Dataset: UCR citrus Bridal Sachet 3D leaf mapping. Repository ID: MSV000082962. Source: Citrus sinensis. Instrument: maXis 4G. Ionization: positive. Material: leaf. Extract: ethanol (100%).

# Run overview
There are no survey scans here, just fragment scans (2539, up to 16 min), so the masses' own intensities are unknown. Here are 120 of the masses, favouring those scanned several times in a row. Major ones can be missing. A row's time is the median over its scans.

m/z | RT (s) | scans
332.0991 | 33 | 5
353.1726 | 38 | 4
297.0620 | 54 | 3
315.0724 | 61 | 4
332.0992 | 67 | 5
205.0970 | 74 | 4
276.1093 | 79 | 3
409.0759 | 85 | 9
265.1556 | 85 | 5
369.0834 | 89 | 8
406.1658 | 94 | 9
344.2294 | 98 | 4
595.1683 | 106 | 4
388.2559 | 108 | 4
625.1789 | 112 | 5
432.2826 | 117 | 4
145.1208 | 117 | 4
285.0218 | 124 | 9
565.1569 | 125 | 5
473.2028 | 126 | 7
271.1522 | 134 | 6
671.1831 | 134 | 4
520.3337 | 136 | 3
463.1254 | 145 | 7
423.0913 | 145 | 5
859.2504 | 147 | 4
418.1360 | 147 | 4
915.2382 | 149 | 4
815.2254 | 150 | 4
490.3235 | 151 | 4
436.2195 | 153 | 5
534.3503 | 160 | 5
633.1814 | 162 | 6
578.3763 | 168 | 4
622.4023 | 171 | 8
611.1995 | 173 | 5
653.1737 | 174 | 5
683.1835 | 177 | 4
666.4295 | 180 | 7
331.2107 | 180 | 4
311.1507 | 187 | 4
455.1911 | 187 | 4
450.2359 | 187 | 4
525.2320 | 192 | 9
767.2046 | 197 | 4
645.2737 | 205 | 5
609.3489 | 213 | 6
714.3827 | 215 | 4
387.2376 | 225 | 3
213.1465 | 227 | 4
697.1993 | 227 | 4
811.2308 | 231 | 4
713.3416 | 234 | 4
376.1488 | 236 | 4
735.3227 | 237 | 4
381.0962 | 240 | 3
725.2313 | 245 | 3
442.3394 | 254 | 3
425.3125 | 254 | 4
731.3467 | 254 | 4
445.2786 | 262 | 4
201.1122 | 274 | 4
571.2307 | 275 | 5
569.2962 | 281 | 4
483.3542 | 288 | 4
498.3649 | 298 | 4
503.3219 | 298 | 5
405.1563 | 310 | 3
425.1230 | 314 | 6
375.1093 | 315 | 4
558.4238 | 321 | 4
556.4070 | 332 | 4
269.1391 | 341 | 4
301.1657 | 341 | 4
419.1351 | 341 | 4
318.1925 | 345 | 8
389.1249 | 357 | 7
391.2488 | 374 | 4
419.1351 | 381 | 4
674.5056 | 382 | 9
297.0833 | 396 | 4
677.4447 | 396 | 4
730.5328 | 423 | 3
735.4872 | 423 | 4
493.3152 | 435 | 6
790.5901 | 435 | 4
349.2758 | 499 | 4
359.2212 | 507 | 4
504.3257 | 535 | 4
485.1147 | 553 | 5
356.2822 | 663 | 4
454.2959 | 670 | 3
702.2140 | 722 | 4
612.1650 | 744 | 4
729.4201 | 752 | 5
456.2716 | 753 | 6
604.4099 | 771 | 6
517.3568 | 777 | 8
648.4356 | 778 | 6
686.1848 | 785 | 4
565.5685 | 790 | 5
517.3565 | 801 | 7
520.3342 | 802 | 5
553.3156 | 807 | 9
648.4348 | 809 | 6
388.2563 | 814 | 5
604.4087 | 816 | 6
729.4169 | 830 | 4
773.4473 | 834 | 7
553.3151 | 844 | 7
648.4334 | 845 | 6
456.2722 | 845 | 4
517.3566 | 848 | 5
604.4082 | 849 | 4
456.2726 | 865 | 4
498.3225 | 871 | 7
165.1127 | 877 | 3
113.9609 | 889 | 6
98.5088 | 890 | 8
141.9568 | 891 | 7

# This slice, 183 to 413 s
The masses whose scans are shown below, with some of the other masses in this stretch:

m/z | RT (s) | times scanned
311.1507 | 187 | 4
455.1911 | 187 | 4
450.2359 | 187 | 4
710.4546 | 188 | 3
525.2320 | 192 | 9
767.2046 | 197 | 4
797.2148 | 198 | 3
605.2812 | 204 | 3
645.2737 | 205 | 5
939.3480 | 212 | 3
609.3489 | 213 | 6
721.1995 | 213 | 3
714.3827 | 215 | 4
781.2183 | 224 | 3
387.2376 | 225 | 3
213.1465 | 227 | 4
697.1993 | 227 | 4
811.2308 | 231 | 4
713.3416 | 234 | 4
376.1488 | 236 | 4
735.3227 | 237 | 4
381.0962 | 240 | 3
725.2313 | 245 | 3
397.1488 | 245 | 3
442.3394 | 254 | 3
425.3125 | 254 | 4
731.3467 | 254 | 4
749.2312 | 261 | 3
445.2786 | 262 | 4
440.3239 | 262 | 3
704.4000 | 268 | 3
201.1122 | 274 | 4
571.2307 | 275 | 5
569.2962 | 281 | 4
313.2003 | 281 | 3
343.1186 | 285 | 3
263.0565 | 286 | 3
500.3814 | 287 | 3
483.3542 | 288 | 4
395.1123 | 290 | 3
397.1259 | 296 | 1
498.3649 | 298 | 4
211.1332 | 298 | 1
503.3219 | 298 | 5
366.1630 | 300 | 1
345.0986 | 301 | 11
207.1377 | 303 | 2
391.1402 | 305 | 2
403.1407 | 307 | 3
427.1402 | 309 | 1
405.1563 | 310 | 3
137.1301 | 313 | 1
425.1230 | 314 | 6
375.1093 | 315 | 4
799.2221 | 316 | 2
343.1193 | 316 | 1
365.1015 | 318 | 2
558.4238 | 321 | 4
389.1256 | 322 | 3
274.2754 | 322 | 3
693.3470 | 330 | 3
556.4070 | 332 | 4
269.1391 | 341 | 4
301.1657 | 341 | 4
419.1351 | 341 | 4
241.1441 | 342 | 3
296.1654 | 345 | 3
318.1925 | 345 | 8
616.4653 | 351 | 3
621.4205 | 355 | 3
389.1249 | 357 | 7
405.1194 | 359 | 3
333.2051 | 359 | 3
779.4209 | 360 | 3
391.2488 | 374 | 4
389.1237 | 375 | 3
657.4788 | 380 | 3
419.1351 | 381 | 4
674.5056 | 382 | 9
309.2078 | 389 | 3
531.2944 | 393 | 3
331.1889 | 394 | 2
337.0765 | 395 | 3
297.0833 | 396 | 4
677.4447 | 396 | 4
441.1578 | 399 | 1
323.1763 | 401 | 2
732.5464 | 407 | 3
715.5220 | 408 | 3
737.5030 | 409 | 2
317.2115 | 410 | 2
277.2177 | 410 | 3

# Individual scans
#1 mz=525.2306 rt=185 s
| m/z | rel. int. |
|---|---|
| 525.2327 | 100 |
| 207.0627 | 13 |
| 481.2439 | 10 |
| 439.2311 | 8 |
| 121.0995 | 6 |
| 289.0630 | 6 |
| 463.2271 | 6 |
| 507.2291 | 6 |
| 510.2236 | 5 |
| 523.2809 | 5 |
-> Best ion formula, uncertain: C24H38NaO11+. This scan alone may not settle the call.
Assigned peaks:
  463.2271 = C23H36NaO8+ (CH2O3 lost)
  525.2327 = C24H38NaO11+ (precursor)

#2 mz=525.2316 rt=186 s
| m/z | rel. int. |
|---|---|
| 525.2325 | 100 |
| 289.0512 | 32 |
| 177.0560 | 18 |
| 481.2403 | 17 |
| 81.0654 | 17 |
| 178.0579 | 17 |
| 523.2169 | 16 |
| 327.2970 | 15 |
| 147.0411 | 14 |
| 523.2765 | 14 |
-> Best ion formula, uncertain: C24H38NaO11+. This scan alone may not settle the call.

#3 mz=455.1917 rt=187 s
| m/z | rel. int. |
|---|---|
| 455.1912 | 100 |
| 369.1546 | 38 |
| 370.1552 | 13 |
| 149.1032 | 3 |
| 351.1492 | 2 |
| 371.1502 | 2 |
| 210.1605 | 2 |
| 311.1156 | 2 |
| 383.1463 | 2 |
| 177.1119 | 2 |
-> Ion C20H32NaO10+, likely [M+Na]+ of C20H32O10; structure open. This scan alone may not settle the call.
Assigned peaks:
  177.1119 = C8H17O4+
  369.1546 = C18H25O8+
  455.1912 = C20H32NaO10+ (precursor)

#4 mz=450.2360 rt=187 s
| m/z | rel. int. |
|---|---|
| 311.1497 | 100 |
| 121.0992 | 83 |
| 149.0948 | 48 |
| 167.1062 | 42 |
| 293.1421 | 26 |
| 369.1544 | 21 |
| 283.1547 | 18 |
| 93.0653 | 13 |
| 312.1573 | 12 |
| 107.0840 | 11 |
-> Appears at about the same time as scan 3, and together they fit one molecule, C20H32O10, as [M+Na]+ there and [M+NH4]+ here. The ion is then C20H36NO10+.
Chance of each structure for C20H32O10 [M+NH4]+:
  C=CC(C)(O)CCC=C(C)C(=O)OCC1OC(OC(C)(C)C(=O)O)C(O)C(O)C1O (0.21)
  something else (0.79)
Assigned peaks:
  107.0840 = C8H11+
  121.0992 = C9H13+
  149.0948 = C10H13O+
  167.1062 = C10H15O2+
  283.1547 = C15H23O5+
  369.1544 = C18H25O8+

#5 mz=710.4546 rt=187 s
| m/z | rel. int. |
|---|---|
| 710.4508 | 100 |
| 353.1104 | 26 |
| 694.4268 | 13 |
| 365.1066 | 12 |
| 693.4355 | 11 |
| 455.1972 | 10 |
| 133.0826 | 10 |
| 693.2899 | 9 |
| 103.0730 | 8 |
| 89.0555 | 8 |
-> Best ion formula, uncertain: C31H68NO16+. This scan alone may not settle the call.

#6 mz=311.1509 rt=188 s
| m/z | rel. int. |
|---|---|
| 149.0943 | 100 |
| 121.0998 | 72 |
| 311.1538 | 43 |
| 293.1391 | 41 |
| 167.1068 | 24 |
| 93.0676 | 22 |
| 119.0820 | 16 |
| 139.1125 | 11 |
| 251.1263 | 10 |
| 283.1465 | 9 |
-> Ion formula C16H23O6+; adduct and structure open. This scan alone may not settle the call.
Assigned peaks:
  121.0998 = C9H13+
  139.1125 = C9H15O+
  149.0943 = C10H13O+
  167.1068 = C10H15O2+
  251.1263 = C14H19O4+ (C2H4O2 lost)
  293.1391 = C16H21O5+ (H2O lost)

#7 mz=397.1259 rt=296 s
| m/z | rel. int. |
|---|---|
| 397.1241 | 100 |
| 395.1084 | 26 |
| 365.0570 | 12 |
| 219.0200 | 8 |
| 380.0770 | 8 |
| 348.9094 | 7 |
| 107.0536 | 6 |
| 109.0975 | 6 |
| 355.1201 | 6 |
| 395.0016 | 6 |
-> Best ion formula, uncertain: C20H22NaO7+. This scan alone may not settle the call.

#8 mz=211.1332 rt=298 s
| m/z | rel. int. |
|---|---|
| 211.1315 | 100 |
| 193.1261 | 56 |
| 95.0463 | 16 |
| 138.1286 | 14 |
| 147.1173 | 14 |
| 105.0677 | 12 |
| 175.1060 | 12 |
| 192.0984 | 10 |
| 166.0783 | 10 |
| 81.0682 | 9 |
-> Best ion formula, uncertain: C12H19O3+.

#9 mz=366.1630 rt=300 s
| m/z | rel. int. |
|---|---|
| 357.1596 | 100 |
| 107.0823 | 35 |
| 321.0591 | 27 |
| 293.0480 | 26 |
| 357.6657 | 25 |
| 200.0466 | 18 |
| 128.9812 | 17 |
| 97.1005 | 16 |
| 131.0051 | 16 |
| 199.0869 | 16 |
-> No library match. No formula scored well. By mass alone: 97.1005 C7H13+.

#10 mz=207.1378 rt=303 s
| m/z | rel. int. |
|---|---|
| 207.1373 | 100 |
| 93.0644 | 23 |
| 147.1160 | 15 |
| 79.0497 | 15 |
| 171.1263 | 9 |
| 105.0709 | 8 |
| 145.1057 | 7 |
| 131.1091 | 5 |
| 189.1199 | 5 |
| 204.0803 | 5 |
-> Ion formula C13H19O2+; adduct and structure open.

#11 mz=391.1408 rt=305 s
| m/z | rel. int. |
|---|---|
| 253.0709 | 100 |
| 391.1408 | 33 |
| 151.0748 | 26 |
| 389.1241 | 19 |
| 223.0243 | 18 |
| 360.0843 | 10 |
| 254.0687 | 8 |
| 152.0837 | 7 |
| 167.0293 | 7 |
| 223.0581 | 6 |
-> Best ion formula, uncertain: C20H23O8+. This scan alone may not settle the call.
Assigned peaks:
  151.0748 = C9H11O2+
  223.0243 = C10H7O6+
  223.0581 = C11H11O5+
  253.0709 = C12H13O6+
  391.1408 = C20H23O8+ (precursor)

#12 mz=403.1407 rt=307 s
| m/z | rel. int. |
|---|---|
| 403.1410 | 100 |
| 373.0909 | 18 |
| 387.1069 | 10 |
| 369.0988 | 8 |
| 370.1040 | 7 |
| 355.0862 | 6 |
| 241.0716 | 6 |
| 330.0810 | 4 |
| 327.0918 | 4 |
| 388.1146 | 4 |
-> Ion C21H23O8+, likely [M+H]+ of C21H22O8; structure open.
Chance of each structure for C21H22O8 [M+H]+:
  Hexamethylquercetagetin, COc1ccc(-c2oc3cc(OC)c(OC)c(OC)c3c(=O)c2OC)cc1OC (0.10)
  Bannamurpanisin, COc1cc(-c2cc(=O)c3c(OC)cc(OC)c(OC)c3o2)cc(OC)c1OC (0.03)
  something else (0.87)
Assigned peaks:
  241.0716 = C11H13O6+
  369.0988 = C20H17O7+
  373.0909 = C19H17O8+ (C2H6 lost)
  387.1069 = C20H19O8+ (CH4 lost)
  403.1410 = C21H23O8+ (precursor)

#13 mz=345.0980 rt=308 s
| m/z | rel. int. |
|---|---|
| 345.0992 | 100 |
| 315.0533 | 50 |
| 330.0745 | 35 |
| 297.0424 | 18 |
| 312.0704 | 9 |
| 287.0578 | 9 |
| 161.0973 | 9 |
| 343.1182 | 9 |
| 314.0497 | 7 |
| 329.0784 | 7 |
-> Ion formula C18H17O7+; adduct and structure open.

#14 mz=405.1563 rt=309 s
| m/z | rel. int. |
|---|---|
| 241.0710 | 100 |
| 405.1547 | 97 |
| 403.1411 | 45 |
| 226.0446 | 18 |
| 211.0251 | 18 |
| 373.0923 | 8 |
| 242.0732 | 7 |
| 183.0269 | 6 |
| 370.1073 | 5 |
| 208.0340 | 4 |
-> Ion C21H25O8+, likely [M+H]+ of C21H24O8; structure open. This scan alone may not settle the call.
Chance of each structure for C21H24O8 [M+H]+:
  Citromitin, COc1ccc(C2CC(=O)c3c(OC)c(OC)c(OC)c(OC)c3O2)cc1OC (0.36)
  COc1c(C)cc(C2CC(=O)c3c(OC)c(OC)c(OC)c(OC)c3O2)cc1O (0.06)
  something else (0.58)
Assigned peaks:
  183.0269 = C8H7O5+
  241.0710 = C11H13O6+
  405.1547 = C21H25O8+ (precursor)

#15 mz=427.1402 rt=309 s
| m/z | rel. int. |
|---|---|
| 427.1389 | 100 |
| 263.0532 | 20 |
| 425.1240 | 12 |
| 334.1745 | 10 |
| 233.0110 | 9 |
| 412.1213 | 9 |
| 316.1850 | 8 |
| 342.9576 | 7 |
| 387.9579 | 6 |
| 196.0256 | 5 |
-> Comes out with scan 14, and the two masses fit one molecule, C21H24O8, as [M+H]+ there and [M+Na]+ here. That would make the ion C21H24NaO8+.

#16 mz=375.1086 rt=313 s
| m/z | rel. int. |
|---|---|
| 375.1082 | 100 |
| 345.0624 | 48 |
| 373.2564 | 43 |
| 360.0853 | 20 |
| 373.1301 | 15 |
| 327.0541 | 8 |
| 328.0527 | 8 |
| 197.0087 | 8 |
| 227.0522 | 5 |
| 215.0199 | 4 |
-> Ion C19H19O8+, likely [M+H]+ of C19H18O8; structure open.
Chance of each structure for C19H18O8 [M+H]+:
  COc1ccc(O)cc1-c1cc(=O)c2c(O)c(OC)c(OC)c(OC)c2o1 (0.11)
  Gardenin D, COc1ccc(-c2cc(=O)c3c(O)c(OC)c(OC)c(OC)c3o2)cc1O (0.09)
  8-Methoxycirsilineol, COc1cc(-c2cc(=O)c3c(O)c(OC)c(OC)c(OC)c3o2)ccc1O (0.06)
  something else (0.74)
Assigned peaks:
  197.0087 = C8H5O6+
  215.0199 = C8H7O7+
  227.0522 = C10H11O6+
  345.0624 = C17H13O8+ (C2H6 lost)
  375.1082 = C19H19O8+ (precursor)

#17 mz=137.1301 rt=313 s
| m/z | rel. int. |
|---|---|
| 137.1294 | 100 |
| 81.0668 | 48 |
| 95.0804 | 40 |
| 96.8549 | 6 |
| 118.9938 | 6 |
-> Ion formula C8H18Na+; adduct and structure open. May be an in-source fragment.

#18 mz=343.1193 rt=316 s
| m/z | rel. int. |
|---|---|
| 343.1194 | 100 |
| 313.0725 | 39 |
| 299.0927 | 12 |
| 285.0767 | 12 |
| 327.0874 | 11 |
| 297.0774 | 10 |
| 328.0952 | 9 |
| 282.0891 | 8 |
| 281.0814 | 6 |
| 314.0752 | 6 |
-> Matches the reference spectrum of Scutellarein tetramethyl ether. Formula C19H18O6, ion [M+H]+, structure COc1ccc(-c2cc(=O)c3c(OC)c(OC)c(OC)cc3o2)cc1.
Assigned peaks:
  281.0814 = C17H13O4+ (C2H6O2 lost)
  285.0767 = C16H13O5+ (C3H6O lost)
  297.0774 = C17H13O5+ (C2H6O lost)
  299.0927 = C17H15O5+ (C2H4O lost)
  313.0725 = C17H13O6+ (C2H6 lost)
  327.0874 = C18H15O6+ (CH4 lost)
  343.1194 = C19H19O6+ (precursor)

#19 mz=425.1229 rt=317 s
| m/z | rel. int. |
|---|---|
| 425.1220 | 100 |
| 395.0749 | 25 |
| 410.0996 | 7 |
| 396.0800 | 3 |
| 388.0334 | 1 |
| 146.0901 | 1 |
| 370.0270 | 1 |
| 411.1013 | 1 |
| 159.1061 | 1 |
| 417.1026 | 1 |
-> Likely Nobiletin, COc1ccc(-c2cc(=O)c3c(OC)c(OC)c(OC)c(OC)c3o2)cc1OC (C21H22O8, [M+Na]+).
Chance of each structure for C21H22O8 [M+Na]+:
  Nobiletin, COc1ccc(-c2cc(=O)c3c(OC)c(OC)c(OC)c(OC)c3o2)cc1OC (0.70)
  something else (0.30)
Assigned peaks:
  395.0749 = C19H16NaO8+ (C2H6 lost)
  425.1220 = C21H22NaO8+ (precursor)

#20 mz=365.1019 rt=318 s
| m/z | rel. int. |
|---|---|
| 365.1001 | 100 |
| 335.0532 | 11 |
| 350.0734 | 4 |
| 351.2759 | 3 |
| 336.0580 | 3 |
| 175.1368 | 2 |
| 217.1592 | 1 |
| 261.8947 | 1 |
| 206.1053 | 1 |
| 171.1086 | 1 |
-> Elutes with scan 18, and the two masses fit one molecule, C19H18O6, as [M+H]+ there and [M+Na]+ here. That would make the ion C19H18NaO6+.
Assigned peaks:
  335.0532 = C17H12NaO6+ (C2H6 lost)
  365.1001 = C19H18NaO6+ (precursor)

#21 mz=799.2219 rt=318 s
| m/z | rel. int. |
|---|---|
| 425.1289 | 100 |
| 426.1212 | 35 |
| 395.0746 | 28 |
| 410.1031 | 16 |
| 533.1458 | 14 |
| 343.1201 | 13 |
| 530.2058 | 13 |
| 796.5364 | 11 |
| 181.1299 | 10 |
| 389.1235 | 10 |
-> Best ion formula, uncertain: C40H40NaO16+. This scan alone may not settle the call.
Assigned peaks:
  343.1201 = C12H23O11+
  389.1235 = C20H21O8+

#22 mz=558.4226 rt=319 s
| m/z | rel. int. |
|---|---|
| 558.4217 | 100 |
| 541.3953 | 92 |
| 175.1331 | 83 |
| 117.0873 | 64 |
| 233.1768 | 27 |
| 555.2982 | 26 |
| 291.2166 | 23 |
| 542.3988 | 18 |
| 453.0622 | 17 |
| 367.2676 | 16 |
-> Best ion formula, uncertain: C27H60NO10+. Another ion of the same compound would help confirm this.
Assigned peaks:
  175.1331 = C9H19O3+
  291.2166 = C15H31O5+
  367.2676 = C18H39O7+
  541.3953 = C27H57O10+ (NH3 lost)
  558.4217 = C27H60NO10+ (precursor)

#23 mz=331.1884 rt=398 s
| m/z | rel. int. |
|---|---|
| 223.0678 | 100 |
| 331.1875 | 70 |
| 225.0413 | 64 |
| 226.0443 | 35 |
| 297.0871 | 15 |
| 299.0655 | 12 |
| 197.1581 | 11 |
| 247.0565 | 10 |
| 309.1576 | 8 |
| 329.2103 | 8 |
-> Ion formula C18H28NaO4+; adduct and structure open. Another ion of the same compound would help confirm this. Some main peaks are unassigned, so the spectrum may be mixed.

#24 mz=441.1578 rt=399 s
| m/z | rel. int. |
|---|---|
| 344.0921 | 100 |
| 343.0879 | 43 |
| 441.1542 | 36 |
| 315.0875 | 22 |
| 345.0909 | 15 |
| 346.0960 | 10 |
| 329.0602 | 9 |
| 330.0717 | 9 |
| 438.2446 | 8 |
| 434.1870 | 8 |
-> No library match. Tentative formulas, best first: C22H25N4O4S+ 0.09.

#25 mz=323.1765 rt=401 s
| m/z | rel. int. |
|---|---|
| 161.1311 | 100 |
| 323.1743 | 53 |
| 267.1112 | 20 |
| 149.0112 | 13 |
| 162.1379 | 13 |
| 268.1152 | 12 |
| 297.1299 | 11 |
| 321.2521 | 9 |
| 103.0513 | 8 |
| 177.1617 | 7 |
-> Ion C20H23N2O2+, likely [M+H]+ of C20H22N2O2; structure open. This scan alone may not settle the call.
Assigned peaks:
  103.0513 = C3H7N2O2+
  161.1311 = C12H17+
  267.1112 = C16H15N2O2+ (C4H8 lost)
  323.1743 = C20H23N2O2+ (precursor)

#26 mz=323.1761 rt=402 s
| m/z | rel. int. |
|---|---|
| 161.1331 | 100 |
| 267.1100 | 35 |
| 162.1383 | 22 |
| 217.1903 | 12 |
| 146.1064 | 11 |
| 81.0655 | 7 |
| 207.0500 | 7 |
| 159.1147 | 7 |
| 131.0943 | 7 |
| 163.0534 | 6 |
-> Ion C20H23N2O2+, likely [M+H]+ of C20H22N2O2; structure open. This scan alone may not settle the call.
Chance of each structure for C20H22N2O2 [M+H]+:
  N-[2-(4-tert-butylphenyl)ethyl]-2-cyano-4-hydroxybenzamide, CC(C)(C)c1ccc(CCNC(=O)c2ccc(O)cc2C#N)cc1 (0.10)
  something else (0.90)
Assigned peaks:
  159.1147 = C12H15+
  161.1331 = C12H17+
  163.0534 = C13H7+
  267.1100 = C16H15N2O2+ (C4H8 lost)

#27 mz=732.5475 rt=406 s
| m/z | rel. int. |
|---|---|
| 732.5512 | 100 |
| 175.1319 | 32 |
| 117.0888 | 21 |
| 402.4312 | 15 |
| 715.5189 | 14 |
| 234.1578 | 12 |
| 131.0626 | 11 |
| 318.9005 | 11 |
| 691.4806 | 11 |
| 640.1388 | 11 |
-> Best ion formula, uncertain: C36H78NO13+. Another ion of the same compound would help confirm this.

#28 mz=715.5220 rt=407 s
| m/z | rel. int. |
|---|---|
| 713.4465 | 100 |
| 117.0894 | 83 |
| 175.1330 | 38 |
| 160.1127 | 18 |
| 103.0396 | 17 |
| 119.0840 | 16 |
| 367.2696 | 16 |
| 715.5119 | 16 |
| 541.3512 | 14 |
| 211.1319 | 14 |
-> Best ion formula, uncertain: C36H75O13+. This scan alone may not settle the call.

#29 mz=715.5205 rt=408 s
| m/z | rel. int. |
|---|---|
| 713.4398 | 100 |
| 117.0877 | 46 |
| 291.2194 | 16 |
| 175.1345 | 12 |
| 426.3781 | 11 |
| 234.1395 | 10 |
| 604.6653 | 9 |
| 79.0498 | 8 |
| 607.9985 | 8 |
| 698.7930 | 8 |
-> Best ion formula, uncertain: C36H75O13+. This scan alone may not settle the call. Some main peaks are unassigned, so the spectrum may be mixed.

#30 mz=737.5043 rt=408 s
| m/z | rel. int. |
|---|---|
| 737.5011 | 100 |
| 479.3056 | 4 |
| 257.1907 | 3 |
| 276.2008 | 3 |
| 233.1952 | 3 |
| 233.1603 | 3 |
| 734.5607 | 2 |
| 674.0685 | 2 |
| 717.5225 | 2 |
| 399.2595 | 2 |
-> Best ion formula, uncertain: C36H74NaO13+. Another ion of the same compound would help confirm this.

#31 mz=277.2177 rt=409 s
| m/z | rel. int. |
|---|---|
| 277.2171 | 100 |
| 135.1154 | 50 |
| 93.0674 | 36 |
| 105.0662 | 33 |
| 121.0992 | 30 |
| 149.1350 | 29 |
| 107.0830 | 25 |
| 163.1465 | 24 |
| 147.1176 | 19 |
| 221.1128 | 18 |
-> Best ion formula, uncertain: C18H29O2+.

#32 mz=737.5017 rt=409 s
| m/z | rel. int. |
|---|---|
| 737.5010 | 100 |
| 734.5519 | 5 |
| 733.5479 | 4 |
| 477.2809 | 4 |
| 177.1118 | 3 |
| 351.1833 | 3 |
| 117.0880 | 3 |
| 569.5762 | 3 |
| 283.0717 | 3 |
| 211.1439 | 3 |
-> Best ion formula, uncertain: C36H74NaO13+. Another ion of the same compound would help confirm this.

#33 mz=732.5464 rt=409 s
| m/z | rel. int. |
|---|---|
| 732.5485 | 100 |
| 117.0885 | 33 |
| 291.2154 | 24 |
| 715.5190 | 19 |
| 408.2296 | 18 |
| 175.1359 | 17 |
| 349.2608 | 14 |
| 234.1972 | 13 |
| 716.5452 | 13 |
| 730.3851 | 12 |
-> Best ion formula, uncertain: C36H78NO13+.

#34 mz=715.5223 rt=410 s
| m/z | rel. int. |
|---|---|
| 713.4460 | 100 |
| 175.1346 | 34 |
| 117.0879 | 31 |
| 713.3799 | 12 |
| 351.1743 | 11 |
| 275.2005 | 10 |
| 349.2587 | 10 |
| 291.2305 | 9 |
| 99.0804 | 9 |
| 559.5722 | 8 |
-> Best ion formula, uncertain: C36H75O13+. This scan alone may not settle the call. Some main peaks are unassigned, so the spectrum may be mixed.

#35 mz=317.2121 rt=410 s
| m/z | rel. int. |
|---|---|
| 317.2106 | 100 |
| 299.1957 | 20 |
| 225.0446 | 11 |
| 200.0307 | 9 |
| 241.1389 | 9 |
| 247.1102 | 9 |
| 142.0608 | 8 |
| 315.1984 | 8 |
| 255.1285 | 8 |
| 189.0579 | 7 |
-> Best ion formula, uncertain: C20H29O3+. This scan alone may not settle the call.

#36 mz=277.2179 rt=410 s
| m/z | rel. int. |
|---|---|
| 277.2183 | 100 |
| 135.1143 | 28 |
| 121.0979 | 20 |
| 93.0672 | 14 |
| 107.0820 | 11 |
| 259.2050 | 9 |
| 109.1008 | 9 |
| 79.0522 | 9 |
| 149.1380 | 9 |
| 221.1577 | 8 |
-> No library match. No formula scored well. Neutral losses: H2O to 259.2050. By mass alone: 109.1008 C8H13+.

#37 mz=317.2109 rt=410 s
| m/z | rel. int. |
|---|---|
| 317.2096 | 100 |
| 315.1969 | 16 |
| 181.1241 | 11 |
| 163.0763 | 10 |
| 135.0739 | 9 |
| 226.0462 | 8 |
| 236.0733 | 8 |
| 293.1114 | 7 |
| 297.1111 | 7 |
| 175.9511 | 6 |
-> Best ion formula, uncertain: C20H29O3+. This scan alone may not settle the call.

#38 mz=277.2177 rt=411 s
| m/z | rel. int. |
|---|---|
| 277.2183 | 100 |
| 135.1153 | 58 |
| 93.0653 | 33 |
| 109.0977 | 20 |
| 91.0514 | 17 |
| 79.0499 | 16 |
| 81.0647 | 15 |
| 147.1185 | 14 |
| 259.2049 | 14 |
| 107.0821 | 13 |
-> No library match. No formula scored well. Neutral losses: H2O to 259.2049.

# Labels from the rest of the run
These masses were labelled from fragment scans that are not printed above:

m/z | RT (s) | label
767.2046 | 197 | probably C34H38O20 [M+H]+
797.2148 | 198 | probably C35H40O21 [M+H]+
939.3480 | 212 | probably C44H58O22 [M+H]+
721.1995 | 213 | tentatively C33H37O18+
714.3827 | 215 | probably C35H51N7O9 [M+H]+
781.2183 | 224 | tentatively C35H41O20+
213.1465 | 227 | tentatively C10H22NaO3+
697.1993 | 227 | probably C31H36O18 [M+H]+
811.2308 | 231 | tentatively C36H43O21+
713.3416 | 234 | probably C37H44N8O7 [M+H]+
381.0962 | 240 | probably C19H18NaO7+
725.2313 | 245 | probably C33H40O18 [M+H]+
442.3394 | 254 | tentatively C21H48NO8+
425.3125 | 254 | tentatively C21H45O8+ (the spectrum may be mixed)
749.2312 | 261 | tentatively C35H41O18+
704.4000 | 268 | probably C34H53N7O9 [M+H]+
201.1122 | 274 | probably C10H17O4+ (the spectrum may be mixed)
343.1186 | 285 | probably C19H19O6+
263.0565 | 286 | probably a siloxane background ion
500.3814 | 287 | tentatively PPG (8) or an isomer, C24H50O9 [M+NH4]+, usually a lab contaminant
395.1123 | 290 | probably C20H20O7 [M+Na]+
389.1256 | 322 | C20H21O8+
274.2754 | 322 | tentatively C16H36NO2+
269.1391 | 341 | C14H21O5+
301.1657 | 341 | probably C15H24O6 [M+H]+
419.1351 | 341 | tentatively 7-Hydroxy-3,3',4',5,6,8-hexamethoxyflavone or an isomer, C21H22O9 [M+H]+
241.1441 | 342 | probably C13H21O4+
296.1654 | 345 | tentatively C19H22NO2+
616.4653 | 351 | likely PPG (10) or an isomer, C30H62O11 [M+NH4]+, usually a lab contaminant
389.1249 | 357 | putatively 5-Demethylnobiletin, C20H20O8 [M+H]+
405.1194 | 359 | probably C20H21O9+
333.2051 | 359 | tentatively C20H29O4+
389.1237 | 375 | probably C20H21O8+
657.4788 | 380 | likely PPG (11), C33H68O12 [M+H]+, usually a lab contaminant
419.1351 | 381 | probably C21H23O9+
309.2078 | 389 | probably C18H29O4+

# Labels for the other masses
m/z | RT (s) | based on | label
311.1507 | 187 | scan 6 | probably C16H23O6+
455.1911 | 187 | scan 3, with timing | probably [M+Na]+ of the molecule that gives 450.2359 (C20H32O10)
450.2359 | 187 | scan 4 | probably C20H32O10 [M+NH4]+
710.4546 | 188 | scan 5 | tentatively C31H68NO16+, in a PEG-type series, so probably a contaminant
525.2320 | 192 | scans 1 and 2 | tentatively C24H38NaO11+
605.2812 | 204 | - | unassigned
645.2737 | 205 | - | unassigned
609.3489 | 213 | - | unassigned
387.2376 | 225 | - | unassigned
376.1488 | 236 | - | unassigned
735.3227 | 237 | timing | probably [M+Na]+ of the molecule that gives 713.3416 (C37H44N8O7)
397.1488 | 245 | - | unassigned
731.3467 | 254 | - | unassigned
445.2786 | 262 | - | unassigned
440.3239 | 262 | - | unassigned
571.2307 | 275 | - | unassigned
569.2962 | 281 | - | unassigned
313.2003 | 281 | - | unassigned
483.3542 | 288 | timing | probably [M+H]+ of the molecule that gives 500.3814 (tentatively PPG (8) or an isomer), usually a lab contaminant
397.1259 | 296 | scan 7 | tentatively C20H22NaO7+
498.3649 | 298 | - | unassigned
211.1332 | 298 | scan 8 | tentatively C12H19O3+
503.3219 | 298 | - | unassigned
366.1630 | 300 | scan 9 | unassigned
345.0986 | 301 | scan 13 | probably C18H17O7+
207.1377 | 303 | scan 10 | probably C13H19O2+
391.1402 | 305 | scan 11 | tentatively C20H23O8+
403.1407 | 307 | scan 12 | probably C21H22O8 [M+H]+
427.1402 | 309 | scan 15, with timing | probably [M+Na]+ of the molecule that gives 405.1563 (C21H24O8)
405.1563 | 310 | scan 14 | probably C21H24O8 [M+H]+
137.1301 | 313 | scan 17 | probably C8H18Na+
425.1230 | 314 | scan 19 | likely Nobiletin, C21H22O8 [M+Na]+
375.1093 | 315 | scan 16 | probably C19H18O8 [M+H]+
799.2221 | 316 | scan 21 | tentatively C40H40NaO16+
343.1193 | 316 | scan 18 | putatively Scutellarein tetramethyl ether, C19H18O6 [M+H]+
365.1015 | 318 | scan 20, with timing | probably [M+Na]+ of the molecule that gives 343.1193 (putatively Scutellarein tetramethyl ether)
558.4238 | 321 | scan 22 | tentatively C27H60NO10+
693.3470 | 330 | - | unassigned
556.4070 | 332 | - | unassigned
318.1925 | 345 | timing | probably [M+NH4]+ of the molecule that gives 301.1657 (C15H24O6)
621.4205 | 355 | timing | probably [M+Na]+ of the molecule that gives 616.4653 (likely PPG (10) or an isomer), usually a lab contaminant
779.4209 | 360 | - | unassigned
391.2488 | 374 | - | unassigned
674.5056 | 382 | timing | probably [M+NH4]+ of the molecule that gives 657.4788 (likely PPG (11)), usually a lab contaminant
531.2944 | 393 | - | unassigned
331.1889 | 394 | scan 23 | probably C18H28NaO4+ (the spectrum may be mixed)
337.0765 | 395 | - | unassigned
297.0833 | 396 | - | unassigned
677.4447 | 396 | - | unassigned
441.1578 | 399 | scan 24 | unassigned
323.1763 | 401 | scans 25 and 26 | probably C20H22N2O2 [M+H]+
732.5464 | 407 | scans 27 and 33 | tentatively C36H78NO13+
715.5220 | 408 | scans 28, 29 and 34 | tentatively C36H75O13+
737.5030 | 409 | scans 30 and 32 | tentatively C36H74NaO13+
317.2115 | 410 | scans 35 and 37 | tentatively C20H29O3+, in a PEG-type series, so probably a contaminant
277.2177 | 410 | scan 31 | tentatively C18H29O2+

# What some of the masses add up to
- At 187 s, 2 masses probably come from one molecule, C20H32O10: 450.2359 [M+NH4]+ and 455.1911 [M+Na]+.
- At 234 s, 2 masses probably come from one molecule, C37H44N8O7: 713.3416 [M+H]+ and 735.3227 [M+Na]+.
- At 287 s, 2 masses probably come from one molecule, tentatively PPG (8) or an isomer (C24H50O9), usually a lab contaminant: 500.3814 [M+NH4]+ and 483.3542 [M+H]+.
- At 310 s, 2 masses probably come from one molecule, C21H24O8: 405.1563 [M+H]+ and 427.1402 [M+Na]+.
- At 316 s, 2 masses probably come from one molecule, putatively Scutellarein tetramethyl ether (C19H18O6): 343.1193 [M+H]+ and 365.1015 [M+Na]+.
- At 341 s, 2 masses probably come from one molecule, C15H24O6: 301.1657 [M+H]+ and 318.1925 [M+NH4]+.
- At 351 s, 2 masses probably come from one molecule, likely PPG (10) or an isomer (C30H62O11), usually a lab contaminant: 616.4653 [M+NH4]+ and 621.4205 [M+Na]+.
- At 380 s, 2 masses probably come from one molecule, likely PPG (11) (C33H68O12), usually a lab contaminant: 657.4788 [M+H]+ and 674.5056 [M+NH4]+.